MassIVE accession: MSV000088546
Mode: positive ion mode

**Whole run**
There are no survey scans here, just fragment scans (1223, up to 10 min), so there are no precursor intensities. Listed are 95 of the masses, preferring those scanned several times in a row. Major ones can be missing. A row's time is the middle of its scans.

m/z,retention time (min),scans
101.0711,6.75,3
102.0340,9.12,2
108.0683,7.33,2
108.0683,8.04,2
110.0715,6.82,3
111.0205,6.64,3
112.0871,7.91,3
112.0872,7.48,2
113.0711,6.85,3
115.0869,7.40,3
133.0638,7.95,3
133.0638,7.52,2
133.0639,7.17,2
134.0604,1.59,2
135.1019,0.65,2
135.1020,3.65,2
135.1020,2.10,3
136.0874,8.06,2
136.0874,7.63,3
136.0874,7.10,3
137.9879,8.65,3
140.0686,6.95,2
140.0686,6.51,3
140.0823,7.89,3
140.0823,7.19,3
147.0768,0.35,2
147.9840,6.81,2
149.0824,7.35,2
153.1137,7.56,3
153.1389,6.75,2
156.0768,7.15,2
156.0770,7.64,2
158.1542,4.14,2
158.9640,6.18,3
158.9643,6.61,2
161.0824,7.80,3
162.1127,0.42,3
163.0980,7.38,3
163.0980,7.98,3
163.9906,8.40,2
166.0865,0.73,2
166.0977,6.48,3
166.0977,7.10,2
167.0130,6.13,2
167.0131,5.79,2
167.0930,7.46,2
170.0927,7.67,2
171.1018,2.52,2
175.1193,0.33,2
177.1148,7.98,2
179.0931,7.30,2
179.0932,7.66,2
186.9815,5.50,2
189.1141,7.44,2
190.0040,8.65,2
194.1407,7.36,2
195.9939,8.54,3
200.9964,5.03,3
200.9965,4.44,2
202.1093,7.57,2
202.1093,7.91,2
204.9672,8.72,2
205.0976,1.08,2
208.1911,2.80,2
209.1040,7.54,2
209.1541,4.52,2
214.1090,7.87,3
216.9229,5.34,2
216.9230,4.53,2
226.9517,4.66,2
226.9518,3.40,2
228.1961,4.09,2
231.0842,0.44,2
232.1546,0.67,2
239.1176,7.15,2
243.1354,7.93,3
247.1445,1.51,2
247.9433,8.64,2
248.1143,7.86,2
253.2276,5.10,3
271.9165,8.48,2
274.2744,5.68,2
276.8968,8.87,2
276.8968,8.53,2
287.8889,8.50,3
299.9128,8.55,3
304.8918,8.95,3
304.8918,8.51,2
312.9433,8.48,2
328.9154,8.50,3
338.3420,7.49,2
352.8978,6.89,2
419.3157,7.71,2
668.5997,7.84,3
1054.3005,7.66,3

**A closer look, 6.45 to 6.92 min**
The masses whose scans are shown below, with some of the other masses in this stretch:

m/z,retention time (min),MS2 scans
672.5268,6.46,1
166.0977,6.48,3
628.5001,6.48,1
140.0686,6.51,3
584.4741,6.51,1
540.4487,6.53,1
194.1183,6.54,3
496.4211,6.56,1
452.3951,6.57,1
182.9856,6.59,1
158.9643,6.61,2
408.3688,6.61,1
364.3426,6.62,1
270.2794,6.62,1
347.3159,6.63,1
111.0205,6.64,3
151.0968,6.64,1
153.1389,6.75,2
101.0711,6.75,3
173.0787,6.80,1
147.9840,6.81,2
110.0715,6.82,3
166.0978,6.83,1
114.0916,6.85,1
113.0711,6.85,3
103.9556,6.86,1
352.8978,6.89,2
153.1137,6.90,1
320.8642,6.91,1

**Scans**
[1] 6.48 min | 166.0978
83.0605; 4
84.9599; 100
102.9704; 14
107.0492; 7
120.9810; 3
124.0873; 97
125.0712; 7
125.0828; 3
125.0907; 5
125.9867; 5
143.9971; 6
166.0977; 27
C8H12N3O+; most likely C8H11N3O as [M+H]+. No structure assigned.

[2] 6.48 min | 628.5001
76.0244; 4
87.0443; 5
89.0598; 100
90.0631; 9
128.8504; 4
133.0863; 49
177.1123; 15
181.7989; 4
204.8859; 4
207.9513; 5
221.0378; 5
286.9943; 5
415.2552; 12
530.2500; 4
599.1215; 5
[M+NH4]+ of C32H66O10; a weak lead is CCCCCCCCCCCCCCOCCOCCOCCOCCOCCOCCOCCOCCOCCO or something close to it. Class: Organooxygen compounds.
Annotated peaks:
- 87.0443 C4H7O2+
- 89.0598 C4H9O2+
- 133.0863 C6H13O3+
- 177.1123 C8H17O4+
- 415.2552 C18H39O10+

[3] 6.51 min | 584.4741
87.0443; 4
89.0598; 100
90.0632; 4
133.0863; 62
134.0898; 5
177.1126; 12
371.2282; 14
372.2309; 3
[M+NH4]+ of C30H62O9; a weak lead is CCCCCCCCCCCCCCOCCOCCOCCOCCOCCOCCOCCOCCO or something close to it.
Annotated peaks:
- 87.0443 C4H7O2+
- 89.0598 C4H9O2+
- 133.0863 C6H13O3+
- 177.1126 C8H17O4+
- 371.2282 C16H35O9+

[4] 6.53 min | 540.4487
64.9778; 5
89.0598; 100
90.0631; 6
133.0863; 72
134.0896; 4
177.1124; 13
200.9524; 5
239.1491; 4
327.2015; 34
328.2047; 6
[M+NH4]+ of C28H58O8; a weak lead is CCCCCCCCCCCCCCOCCOCCOCCOCCOCCOCCOCCO or something close to it. Class: Organooxygen compounds.
Annotated peaks:
- 327.2015 C14H31O8+

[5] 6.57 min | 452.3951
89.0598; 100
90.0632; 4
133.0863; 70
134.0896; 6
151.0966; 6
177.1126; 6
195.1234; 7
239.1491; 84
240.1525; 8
Likely CCCCCCCCCCCCCCOCCOCCOCCOCCOCCO or a close isomer (C24H50O6, [M+NH4]+). Class: Organooxygen compounds.
Annotated peaks:
- 151.0966 C6H15O4+
- 195.1234 C8H19O5+
- 239.1491 C10H23O6+

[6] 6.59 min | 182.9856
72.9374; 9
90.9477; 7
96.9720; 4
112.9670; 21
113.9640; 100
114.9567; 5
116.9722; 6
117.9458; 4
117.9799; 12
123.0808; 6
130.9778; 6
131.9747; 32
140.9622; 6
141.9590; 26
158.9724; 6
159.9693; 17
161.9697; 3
Reads as inorganic or metal-containing ion.

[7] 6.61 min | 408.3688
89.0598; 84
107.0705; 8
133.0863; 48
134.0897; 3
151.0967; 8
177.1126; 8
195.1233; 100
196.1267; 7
[M+NH4]+ of C22H46O5; a weak lead is 2-[2-[2-(2-tetradecoxyethoxy)ethoxy]ethoxy]ethanol, CCCCCCCCCCCCCCOCCOCCOCCOCCO or something close to it.
Annotated peaks:
- 107.0705 C4H11O3+
- 151.0967 C6H15O4+
- 195.1233 C8H19O5+

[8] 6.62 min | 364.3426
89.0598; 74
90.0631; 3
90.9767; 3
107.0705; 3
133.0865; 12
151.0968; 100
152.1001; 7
[M+NH4]+ of C20H42O4; a weak lead is 2-[2-(2-tetradecoxyethoxy)ethoxy]ethanol, CCCCCCCCCCCCCCOCCOCCOCCO or something close to it.
Annotated peaks:
- 151.0968 C6H15O4+

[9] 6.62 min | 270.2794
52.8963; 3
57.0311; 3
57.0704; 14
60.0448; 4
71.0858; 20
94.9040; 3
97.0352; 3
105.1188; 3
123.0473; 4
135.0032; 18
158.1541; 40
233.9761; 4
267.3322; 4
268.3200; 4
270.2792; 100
Best ion formula, uncertain: C17H36NO+. A better scan would help confirm this.
Annotated peaks:
- 57.0704 C4H9+
- 60.0448 C2H6NO+
- 71.0858 C5H11+
- 158.1541 C9H20NO+
- 270.2792 C17H36NO+ (precursor)
Possible structures for C17H35NO [M+H]+ (probability):
- Capsi-amide, CC(=O)NCCCCCCCCCCCCC(C)C (0.06)
- 7-methyl-N-octyloctanamide, CCCCCCCCNC(=O)CCCCCC(C)C (0.04)
- other (0.90)

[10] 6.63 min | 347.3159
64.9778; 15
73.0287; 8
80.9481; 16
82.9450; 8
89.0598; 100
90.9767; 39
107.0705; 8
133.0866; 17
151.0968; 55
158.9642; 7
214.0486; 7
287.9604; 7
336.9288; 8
Comes out with scan 8, and the two masses fit one molecule, C20H42O4, as [M+NH4]+ there and [M+H]+ here. Likely 2-[2-(2-tetradecoxyethoxy)ethoxy]ethanol, CCCCCCCCCCCCCCOCCOCCOCCO or a close isomer (C20H42O4, [M+H]+). Class: Organooxygen compounds.
Annotated peaks:
- 73.0287 C3H5O2+
- 107.0705 C4H11O3+
- 151.0968 C6H15O4+

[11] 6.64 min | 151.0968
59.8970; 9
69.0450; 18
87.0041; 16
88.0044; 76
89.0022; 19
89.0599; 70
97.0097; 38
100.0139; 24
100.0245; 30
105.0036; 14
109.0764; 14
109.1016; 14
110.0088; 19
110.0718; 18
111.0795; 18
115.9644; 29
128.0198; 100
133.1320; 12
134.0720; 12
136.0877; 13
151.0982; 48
Best ion formula, uncertain: C6H15O4+. Much of the strong signal is not assigned to this ion.

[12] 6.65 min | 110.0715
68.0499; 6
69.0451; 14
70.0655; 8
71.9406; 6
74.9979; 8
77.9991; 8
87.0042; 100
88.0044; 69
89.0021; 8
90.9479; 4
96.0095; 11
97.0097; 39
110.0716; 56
Ion formula C5H8N3+; adduct and structure open. A better scan would help confirm this. Much of the strong signal is not assigned to this ion.

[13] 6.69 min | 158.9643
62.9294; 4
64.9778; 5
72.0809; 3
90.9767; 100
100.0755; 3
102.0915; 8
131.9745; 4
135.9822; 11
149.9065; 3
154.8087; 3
Reads as salt cluster ion.

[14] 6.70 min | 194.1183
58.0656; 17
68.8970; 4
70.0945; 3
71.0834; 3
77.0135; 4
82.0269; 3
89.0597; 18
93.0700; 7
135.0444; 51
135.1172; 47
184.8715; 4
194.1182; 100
Best ion formula, uncertain: C11H16NO2+.
Annotated peaks:
- 58.0656 C3H8N+
- 93.0700 C7H9+
- 135.0444 C8H7O2+
- 135.1172 C10H15+
- 194.1182 C11H16NO2+ (precursor)

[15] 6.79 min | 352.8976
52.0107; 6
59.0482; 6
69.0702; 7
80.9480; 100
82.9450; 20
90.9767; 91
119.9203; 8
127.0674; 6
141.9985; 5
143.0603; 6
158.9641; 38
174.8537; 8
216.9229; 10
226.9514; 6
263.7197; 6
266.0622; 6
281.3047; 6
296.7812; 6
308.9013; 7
Reads as inorganic or metal-containing ion.

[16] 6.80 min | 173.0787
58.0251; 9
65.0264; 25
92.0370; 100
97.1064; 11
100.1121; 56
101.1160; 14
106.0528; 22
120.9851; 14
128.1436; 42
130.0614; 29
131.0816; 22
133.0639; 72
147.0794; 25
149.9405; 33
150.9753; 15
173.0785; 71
Best ion formula, uncertain: C6H14NaO4+. This ion alone may not settle the call. Much of the strong signal is not assigned to this ion.

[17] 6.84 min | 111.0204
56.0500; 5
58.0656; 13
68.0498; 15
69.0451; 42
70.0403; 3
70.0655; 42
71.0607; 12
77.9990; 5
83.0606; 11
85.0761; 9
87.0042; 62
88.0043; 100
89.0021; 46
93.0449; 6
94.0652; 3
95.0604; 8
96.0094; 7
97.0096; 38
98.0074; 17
Unassigned.

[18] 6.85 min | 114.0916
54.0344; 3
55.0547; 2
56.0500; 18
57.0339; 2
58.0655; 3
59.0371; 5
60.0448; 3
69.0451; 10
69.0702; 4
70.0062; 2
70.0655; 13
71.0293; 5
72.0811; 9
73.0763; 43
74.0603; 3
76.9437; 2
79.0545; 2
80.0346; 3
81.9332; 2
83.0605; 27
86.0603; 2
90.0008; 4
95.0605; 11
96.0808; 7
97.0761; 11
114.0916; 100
C6H12NO+; most likely C6H11NO as [M+H]+. No structure assigned.

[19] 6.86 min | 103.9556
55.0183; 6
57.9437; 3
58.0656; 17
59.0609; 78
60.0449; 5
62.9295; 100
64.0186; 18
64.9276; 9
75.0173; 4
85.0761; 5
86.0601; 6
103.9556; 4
Unassigned.

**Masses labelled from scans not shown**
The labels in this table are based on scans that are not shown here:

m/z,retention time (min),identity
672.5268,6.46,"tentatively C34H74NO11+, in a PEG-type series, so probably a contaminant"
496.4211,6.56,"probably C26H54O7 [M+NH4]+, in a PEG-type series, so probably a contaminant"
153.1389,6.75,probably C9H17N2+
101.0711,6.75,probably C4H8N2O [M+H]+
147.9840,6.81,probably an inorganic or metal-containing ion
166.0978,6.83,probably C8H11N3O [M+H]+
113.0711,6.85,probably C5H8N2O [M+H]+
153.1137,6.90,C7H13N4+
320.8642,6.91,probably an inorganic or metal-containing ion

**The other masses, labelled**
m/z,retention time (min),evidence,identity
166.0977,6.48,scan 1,probably C8H11N3O [M+H]+
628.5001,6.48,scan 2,"tentatively CCCCCCCCCCCCCCOCCOCCOCCOCCOCCOCCOCCOCCOCCO or an isomer, C32H66O10 [M+NH4]+, usually a lab contaminant"
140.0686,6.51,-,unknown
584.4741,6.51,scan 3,"tentatively CCCCCCCCCCCCCCOCCOCCOCCOCCOCCOCCOCCOCCO or an isomer, C30H62O9 [M+NH4]+, usually a lab contaminant"
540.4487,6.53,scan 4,"tentatively CCCCCCCCCCCCCCOCCOCCOCCOCCOCCOCCOCCO or an isomer, C28H58O8 [M+NH4]+, usually a lab contaminant"
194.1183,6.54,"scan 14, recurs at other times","tentatively C11H16NO2+ (perhaps background, or a peak's tail)"
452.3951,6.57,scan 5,"likely CCCCCCCCCCCCCCOCCOCCOCCOCCOCCO or an isomer, C24H50O6 [M+NH4]+, usually a lab contaminant"
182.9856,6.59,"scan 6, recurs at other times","probably an inorganic or metal-containing ion (perhaps background, or a peak's tail)"
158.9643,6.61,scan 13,probably a salt cluster ion
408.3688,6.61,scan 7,"tentatively 2-[2-[2-(2-tetradecoxyethoxy)ethoxy]ethoxy]ethanol or an isomer, C22H46O5 [M+NH4]+, usually a lab contaminant"
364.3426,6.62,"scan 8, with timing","probably [M+NH4]+ of the molecule that gives 347.3159 (likely 2-[2-(2-tetradecoxyethoxy)ethoxy]ethanol or an isomer), usually a lab contaminant"
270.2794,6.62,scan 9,tentatively C17H36NO+
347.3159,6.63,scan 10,"likely 2-[2-(2-tetradecoxyethoxy)ethoxy]ethanol or an isomer, C20H42O4 [M+H]+, usually a lab contaminant"
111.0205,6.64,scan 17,unknown
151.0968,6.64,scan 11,tentatively C6H15O4+ (the spectrum may be mixed)
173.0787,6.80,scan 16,tentatively C6H14NaO4+ (the spectrum may be mixed)
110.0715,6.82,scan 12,probably C5H8N3+ (the spectrum may be mixed)
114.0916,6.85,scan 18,probably C6H11NO [M+H]+
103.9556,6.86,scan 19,unknown
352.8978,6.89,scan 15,probably an inorganic or metal-containing ion

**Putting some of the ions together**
- At 6.63 min, 2 masses probably come from one molecule, likely 2-[2-(2-tetradecoxyethoxy)ethoxy]ethanol or an isomer (C20H42O4), usually a lab contaminant: 347.3159 [M+H]+ and 364.3426 [M+NH4]+.